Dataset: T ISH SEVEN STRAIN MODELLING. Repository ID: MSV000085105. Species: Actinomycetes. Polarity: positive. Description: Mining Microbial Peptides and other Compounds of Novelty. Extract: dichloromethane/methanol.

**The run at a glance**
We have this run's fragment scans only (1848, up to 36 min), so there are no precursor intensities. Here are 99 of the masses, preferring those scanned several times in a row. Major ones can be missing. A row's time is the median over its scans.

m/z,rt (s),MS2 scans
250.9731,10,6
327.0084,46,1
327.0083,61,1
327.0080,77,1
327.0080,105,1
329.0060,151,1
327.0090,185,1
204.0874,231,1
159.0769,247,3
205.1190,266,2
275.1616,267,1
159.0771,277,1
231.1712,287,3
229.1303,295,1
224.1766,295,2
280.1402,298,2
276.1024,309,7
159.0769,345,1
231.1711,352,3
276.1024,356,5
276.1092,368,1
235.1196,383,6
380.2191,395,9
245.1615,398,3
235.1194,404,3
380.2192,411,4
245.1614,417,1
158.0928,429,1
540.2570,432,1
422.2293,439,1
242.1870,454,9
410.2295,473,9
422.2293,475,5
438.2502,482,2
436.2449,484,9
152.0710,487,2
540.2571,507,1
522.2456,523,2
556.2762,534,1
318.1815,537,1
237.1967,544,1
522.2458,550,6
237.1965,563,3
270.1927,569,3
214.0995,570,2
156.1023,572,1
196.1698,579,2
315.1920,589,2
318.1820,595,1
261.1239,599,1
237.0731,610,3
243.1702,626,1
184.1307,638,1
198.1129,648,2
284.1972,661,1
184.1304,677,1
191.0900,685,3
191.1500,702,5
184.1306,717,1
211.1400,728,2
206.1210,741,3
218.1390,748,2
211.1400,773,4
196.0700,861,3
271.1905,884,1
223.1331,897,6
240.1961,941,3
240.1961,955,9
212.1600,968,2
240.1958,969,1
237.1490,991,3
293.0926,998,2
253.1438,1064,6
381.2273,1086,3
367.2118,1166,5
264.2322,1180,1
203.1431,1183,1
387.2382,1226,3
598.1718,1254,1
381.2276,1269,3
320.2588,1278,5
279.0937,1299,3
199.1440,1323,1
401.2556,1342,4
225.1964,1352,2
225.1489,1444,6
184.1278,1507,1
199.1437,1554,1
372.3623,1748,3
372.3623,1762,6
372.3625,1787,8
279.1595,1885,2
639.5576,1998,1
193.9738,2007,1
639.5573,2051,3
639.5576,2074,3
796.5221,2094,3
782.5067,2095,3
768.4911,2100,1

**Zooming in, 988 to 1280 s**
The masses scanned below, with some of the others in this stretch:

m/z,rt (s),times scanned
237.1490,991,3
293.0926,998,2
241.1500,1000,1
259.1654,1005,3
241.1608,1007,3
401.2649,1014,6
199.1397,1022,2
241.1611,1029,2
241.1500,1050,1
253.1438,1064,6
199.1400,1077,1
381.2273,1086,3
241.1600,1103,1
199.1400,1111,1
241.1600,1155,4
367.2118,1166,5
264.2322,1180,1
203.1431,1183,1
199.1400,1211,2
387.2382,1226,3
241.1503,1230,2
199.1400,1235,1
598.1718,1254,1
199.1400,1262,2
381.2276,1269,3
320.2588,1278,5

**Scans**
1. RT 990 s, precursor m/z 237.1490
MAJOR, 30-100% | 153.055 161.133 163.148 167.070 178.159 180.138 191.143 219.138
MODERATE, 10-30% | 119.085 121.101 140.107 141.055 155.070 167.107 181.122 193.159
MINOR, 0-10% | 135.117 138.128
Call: Ion C14H21O3+, likely [M+H]+ of C14H20O3; structure open. (p = 0.84).
Peaks: 119.085 C9H11+; 121.101 C9H13+; 135.117 C10H15+; 141.055 C7H9O3+; 153.055 C8H9O3+; 155.070 C8H11O3+; 161.133 C12H17+; 163.148 C12H19+; 167.070 C9H11O3+; 167.107 C10H15O2+; 191.143 C13H19O+; 193.159 C13H21O+; 219.138 C14H19O2+

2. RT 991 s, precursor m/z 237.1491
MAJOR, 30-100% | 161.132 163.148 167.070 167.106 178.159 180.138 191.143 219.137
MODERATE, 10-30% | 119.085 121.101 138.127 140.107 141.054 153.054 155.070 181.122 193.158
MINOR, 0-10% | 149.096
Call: Ion C14H21O3+, likely [M+H]+ of C14H20O3; structure open. (p = 0.87).
Peaks: 119.085 C9H11+; 121.101 C9H13+; 141.054 C7H9O3+; 149.096 C10H13O+; 153.054 C8H9O3+; 155.070 C8H11O3+; 161.132 C12H17+; 163.148 C12H19+; 167.070 C9H11O3+; 167.106 C10H15O2+; 191.143 C13H19O+; 193.158 C13H21O+; 219.137 C14H19O2+
Possible structures for C14H20O3 [M+H]+ (probability): 4% 1,2,6-trimethyl-4-oxatricyclo[5.5.0.02,6]dodecane-3,5-dione, CC12CCCCCC1C1(C)C(=O)OC(=O)C21C; 4% CC1(C)CCC2=C(CC(C)(C)C1)C(=O)OC2=O; 4% foedanolide, CCCCC1C(=O)C(C)=C(C)C12CCC(=O)O2; 88% something else

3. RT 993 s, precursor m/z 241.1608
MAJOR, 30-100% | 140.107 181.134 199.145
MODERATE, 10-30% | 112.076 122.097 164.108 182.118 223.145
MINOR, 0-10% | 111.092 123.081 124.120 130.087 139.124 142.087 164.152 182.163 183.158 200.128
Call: No confident formula. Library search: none.

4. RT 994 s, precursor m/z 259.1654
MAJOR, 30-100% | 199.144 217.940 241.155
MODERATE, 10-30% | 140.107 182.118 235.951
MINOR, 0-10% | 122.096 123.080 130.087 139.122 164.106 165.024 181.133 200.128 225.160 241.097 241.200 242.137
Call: Ion C12H23N2O4+, likely [M+H]+ of C12H22N2O4; structure open. (p = 0.83).
Peaks: 200.128 C10H18NO3+; 241.155 C12H21N2O3+

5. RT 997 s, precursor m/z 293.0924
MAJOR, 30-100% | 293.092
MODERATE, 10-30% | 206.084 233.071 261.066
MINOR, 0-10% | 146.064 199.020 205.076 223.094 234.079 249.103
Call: Ion C17H13N2O3+, likely [M+H]+ of C17H12N2O3; structure open. (p = 0.97).
Peaks: 205.076 C14H9N2+; 233.071 C15H9N2O+; 249.103 C16H13N2O+; 261.066 C16H9N2O2+; 293.092 C17H13N2O3+ precursor
Possible structures for C17H12N2O3 [M+H]+ (probability): 35% methyl 5-(9H-pyrido[3,4-b]indol-1-yl)furan-2-carboxylate, COC(=O)c1ccc(-c2nccc3c2[nH]c2ccccc23)o1; 4% COC(=O)c1ccc2[nH]c3[nH]c4ccccc4c3c(=O)c2c1; 4% Phaitanthrin e, COC(=O)c1c2ccccc2n2c(=O)c3ccccc3[nH]c12; 3% methyl 5-(5H-pyrido[4,3-b]indol-1-yl)furan-2-carboxylate, COC(=O)c1ccc(-c2nccc3[nH]c4ccccc4c23)o1; 54% something else

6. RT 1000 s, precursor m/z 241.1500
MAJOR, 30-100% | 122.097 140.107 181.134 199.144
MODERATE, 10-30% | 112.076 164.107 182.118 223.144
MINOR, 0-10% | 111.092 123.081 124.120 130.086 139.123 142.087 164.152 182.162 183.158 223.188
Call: No confident formula. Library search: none.

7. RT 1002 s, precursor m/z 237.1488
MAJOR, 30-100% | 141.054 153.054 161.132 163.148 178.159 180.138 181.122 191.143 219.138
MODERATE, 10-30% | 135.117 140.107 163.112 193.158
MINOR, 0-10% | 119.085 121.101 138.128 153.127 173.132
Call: Ion C14H21O3+, likely [M+H]+ of C14H20O3; structure open. (p = 0.94).
Peaks: 119.085 C9H11+; 121.101 C9H13+; 135.117 C10H15+; 141.054 C7H9O3+; 153.054 C8H9O3+; 153.127 C10H17O+; 161.132 C12H17+; 163.112 C11H15O+; 163.148 C12H19+; 173.132 C13H17+; 191.143 C13H19O+; 193.158 C13H21O+; 219.138 C14H19O2+

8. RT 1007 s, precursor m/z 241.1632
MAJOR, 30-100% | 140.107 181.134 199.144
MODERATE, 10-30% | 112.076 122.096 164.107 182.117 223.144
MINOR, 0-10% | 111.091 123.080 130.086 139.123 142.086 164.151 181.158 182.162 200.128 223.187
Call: No confident formula. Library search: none.

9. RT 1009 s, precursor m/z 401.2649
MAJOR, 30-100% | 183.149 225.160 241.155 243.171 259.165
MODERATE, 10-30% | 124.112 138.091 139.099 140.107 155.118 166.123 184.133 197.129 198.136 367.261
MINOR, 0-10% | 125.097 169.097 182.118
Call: Ion C20H37N2O6+, likely [M+H]+ of C20H36N2O6; structure open. (p = 0.76).
Peaks: 124.112 C8H14N+; 125.097 C8H13O+; 138.091 C8H12NO+; 155.118 C8H15N2O+; 166.123 C10H16NO+; 169.097 C8H13N2O2+; 183.149 C10H19N2O+; 184.133 C10H18NO2+; 197.129 C10H17N2O2+; 225.160 C12H21N2O2+; 241.155 C12H21N2O3+; 243.171 C12H23N2O3+; 259.165 C12H23N2O4+

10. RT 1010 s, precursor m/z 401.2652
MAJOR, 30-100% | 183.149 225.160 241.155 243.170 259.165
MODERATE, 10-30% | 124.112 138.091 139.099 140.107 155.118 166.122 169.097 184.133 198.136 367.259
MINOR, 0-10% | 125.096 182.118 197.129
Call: Ion C20H37N2O6+, likely [M+H]+ of C20H36N2O6; structure open. (p = 0.76).
Peaks: 124.112 C8H14N+; 125.096 C8H13O+; 138.091 C8H12NO+; 155.118 C8H15N2O+; 166.122 C10H16NO+; 169.097 C8H13N2O2+; 183.149 C10H19N2O+; 184.133 C10H18NO2+; 197.129 C10H17N2O2+; 225.160 C12H21N2O2+; 241.155 C12H21N2O3+; 243.170 C12H23N2O3+; 259.165 C12H23N2O4+

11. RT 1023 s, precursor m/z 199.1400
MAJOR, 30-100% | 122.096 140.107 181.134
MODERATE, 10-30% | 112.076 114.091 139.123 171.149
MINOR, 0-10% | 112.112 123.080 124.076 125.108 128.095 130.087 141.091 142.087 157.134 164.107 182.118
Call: No confident formula. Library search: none.

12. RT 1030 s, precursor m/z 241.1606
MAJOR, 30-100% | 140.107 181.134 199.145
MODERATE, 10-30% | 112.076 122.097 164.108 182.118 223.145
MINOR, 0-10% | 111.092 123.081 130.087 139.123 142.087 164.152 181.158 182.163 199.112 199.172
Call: No confident formula. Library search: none.

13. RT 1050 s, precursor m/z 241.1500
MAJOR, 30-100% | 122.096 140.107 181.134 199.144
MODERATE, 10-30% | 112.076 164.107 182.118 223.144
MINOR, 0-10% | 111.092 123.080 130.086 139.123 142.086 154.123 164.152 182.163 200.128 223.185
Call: No confident formula. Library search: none.

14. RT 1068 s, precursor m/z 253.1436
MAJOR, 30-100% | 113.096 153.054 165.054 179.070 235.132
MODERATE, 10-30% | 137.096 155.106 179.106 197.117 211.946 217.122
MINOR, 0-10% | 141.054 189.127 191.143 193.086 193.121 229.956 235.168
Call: Ion C14H21O4+, likely [M+H]+ of C14H20O4; structure open. (p = 0.98).
Peaks: 113.096 C7H13O+; 137.096 C9H13O+; 141.054 C7H9O3+; 153.054 C8H9O3+; 155.106 C9H15O2+; 165.054 C9H9O3+; 179.070 C10H11O3+; 179.106 C11H15O2+; 189.127 C13H17O+; 191.143 C13H19O+; 193.121 C12H17O2+; 197.117 C11H17O3+; 217.122 C14H17O2+; 235.132 C14H19O3+

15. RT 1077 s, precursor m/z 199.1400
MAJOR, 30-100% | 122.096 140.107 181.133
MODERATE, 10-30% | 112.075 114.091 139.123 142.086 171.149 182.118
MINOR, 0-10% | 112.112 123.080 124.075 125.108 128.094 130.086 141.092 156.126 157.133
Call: No confident formula. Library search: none.

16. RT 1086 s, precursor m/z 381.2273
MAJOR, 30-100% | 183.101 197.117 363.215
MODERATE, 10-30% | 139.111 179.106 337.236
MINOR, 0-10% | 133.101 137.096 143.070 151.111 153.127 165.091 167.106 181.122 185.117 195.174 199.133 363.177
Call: Ion C21H33O6+, likely [M+H]+ of C21H32O6; structure open. (p = 0.96).
Peaks: 133.101 C10H13+; 137.096 C9H13O+; 151.111 C10H15O+; 167.106 C10H15O2+; 179.106 C11H15O2+; 183.101 C10H15O3+; 185.117 C10H17O3+; 195.174 C13H23O+; 197.117 C11H17O3+; 337.236 C20H33O4+; 363.215 C21H31O5+

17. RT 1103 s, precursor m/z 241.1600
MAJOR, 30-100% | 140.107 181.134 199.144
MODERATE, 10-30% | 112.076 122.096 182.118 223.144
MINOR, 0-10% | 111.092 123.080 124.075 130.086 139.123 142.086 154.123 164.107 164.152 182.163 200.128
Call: No confident formula. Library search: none.

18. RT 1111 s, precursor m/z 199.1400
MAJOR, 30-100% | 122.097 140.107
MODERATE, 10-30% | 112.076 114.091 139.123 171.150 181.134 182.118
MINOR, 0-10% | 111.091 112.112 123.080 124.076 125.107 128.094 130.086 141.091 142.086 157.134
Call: No confident formula. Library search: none.

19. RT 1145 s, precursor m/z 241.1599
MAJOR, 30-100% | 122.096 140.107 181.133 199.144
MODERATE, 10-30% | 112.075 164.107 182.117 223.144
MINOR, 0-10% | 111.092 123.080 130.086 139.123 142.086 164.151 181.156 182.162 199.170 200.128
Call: No confident formula. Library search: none.

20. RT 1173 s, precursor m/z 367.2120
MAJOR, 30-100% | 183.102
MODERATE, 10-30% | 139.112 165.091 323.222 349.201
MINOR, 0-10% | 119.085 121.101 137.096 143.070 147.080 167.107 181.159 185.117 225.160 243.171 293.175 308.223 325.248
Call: Ion formula C20H31O6+; adduct and structure open. (p = 0.99).
Peaks: 121.101 C9H13+; 137.096 C9H13O+; 165.091 C10H13O2+; 167.107 C10H15O2+; 181.159 C12H21O+; 183.102 C10H15O3+; 185.117 C10H17O3+; 323.222 C19H31O4+; 349.201 C20H29O5+

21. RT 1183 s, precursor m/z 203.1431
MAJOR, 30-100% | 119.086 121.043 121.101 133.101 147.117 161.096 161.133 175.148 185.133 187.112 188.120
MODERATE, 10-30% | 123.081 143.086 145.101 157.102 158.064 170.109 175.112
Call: Ion formula C14H19O+; adduct and structure open. (p = 0.99).
Peaks: 119.086 C9H11+; 121.101 C9H13+; 133.101 C10H13+; 143.086 C11H11+; 145.101 C11H13+; 147.117 C11H15+; 157.102 C12H13+; 161.096 C11H13O+; 161.133 C12H17+; 175.112 C12H15O+; 175.148 C13H19+; 185.133 C14H17+; 187.112 C13H15O+

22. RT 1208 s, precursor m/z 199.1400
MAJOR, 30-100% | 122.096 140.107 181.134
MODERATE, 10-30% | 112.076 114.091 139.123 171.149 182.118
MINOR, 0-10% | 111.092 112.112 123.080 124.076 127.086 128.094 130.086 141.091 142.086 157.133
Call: No confident formula. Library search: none.

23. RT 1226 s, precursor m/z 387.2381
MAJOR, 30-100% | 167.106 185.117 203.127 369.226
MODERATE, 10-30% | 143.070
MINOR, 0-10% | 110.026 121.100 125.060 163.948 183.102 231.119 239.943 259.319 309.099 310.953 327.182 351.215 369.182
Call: Level 3: C20H34O7 | [M+H]+ | 2-[5-[2-[2-[5-(2-hydroxypropyl)oxolan-2-yl]propanoyloxy]propyl]oxolan-2-yl]propanoic acid or isomer | CC(O)CC1CCC(C(C)C(=O)OC(C)CC2CCC(C(C)C(=O)O)O2)O1.
Peaks: 121.100 C9H13+; 125.060 C7H9O2+; 143.070 C7H11O3+; 167.106 C10H15O2+; 185.117 C10H17O3+; 203.127 C10H19O4+; 327.182 C17H27O6+; 351.215 C20H31O5+; 369.226 C20H33O6+

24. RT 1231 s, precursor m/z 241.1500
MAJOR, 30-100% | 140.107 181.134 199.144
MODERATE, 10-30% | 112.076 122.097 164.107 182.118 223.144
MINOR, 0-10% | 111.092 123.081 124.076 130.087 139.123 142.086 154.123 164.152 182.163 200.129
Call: No confident formula. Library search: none.

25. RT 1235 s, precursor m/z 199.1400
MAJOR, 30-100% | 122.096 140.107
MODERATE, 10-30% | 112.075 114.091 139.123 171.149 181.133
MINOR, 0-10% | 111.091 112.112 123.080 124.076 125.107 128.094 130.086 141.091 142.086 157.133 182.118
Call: No confident formula. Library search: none.

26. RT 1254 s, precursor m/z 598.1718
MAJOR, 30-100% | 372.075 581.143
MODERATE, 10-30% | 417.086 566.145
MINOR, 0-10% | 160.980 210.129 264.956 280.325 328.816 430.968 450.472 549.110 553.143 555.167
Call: Precursor loses NH3 to 581.143, CH4O to 566.145. Formula candidates: C30H32NO10S+ 0.16. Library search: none.

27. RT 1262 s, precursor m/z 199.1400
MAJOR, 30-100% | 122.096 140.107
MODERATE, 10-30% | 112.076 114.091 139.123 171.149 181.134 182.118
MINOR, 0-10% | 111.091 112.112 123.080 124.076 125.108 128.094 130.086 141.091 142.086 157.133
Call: No confident formula. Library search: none.

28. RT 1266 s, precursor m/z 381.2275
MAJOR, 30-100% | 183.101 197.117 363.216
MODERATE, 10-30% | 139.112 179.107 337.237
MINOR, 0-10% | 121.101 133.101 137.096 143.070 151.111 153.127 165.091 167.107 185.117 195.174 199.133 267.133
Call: Ion C21H33O6+, likely [M+H]+ of C21H32O6; structure open. (p = 0.96).
Peaks: 137.096 C9H13O+; 151.111 C10H15O+; 153.127 C10H17O+; 167.107 C10H15O2+; 179.107 C11H15O2+; 183.101 C10H15O3+; 185.117 C10H17O3+; 195.174 C13H23O+; 197.117 C11H17O3+; 337.237 C20H33O4+; 363.216 C21H31O5+

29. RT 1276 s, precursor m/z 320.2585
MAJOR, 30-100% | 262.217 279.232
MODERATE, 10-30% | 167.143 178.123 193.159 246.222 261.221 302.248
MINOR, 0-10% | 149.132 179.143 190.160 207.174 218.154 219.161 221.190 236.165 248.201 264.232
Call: Ion formula C20H34NO2+; adduct and structure open. (p = 0.99).
Peaks: 149.132 C11H17+; 167.143 C11H19O+; 178.123 C11H16NO+; 179.143 C12H19O+; 190.160 C13H20N+; 193.159 C13H21O+; 207.174 C14H23O+; 218.154 C14H20NO+; 221.190 C15H25O+; 236.165 C14H22NO2+; 246.222 C17H28N+; 248.201 C16H26NO+; 261.221 C18H29O+; 262.217 C17H28NO+; 264.232 C17H30NO+; 279.232 C18H31O2+; 302.248 C20H32NO+

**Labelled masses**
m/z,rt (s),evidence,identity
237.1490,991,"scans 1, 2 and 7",probably C14H20O3 [M+H]+
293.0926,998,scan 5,probably C17H12N2O3 [M+H]+
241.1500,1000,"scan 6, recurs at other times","unknown (perhaps background, or a peak's tail)"
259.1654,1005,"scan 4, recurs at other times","probably C12H22N2O4 [M+H]+ (perhaps background, or a peak's tail)"
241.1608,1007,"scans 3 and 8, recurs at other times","unknown (perhaps background, or a peak's tail)"
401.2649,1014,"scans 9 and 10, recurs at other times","probably C20H36N2O6 [M+H]+ (perhaps background, or a peak's tail)"
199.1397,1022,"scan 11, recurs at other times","unknown (perhaps background, or a peak's tail)"
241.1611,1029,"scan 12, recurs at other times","unknown (perhaps background, or a peak's tail)"
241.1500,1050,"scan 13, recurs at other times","unknown (perhaps background, or a peak's tail)"
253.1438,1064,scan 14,probably C14H20O4 [M+H]+
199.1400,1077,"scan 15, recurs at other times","unknown (perhaps background, or a peak's tail)"
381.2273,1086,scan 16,probably C21H32O6 [M+H]+
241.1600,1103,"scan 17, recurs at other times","unknown (perhaps background, or a peak's tail)"
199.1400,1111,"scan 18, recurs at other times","unknown (perhaps background, or a peak's tail)"
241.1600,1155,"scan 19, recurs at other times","unknown (perhaps background, or a peak's tail)"
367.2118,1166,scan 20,C20H31O6+
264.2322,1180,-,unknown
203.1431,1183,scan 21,C14H19O+
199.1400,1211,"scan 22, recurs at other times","unknown (perhaps background, or a peak's tail)"
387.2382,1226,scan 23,"tentatively 2-[5-[2-[2-[5-(2-hydroxypropyl)oxolan-2-yl]propanoyloxy]propyl]oxolan-2-yl]propanoic acid or an isomer, C20H34O7 [M+H]+"
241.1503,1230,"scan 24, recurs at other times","unknown (perhaps background, or a peak's tail)"
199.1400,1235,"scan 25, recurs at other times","unknown (perhaps background, or a peak's tail)"
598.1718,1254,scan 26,unknown
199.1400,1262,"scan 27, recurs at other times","unknown (perhaps background, or a peak's tail)"
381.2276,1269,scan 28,probably C21H32O6 [M+H]+
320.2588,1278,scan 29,C20H34NO2+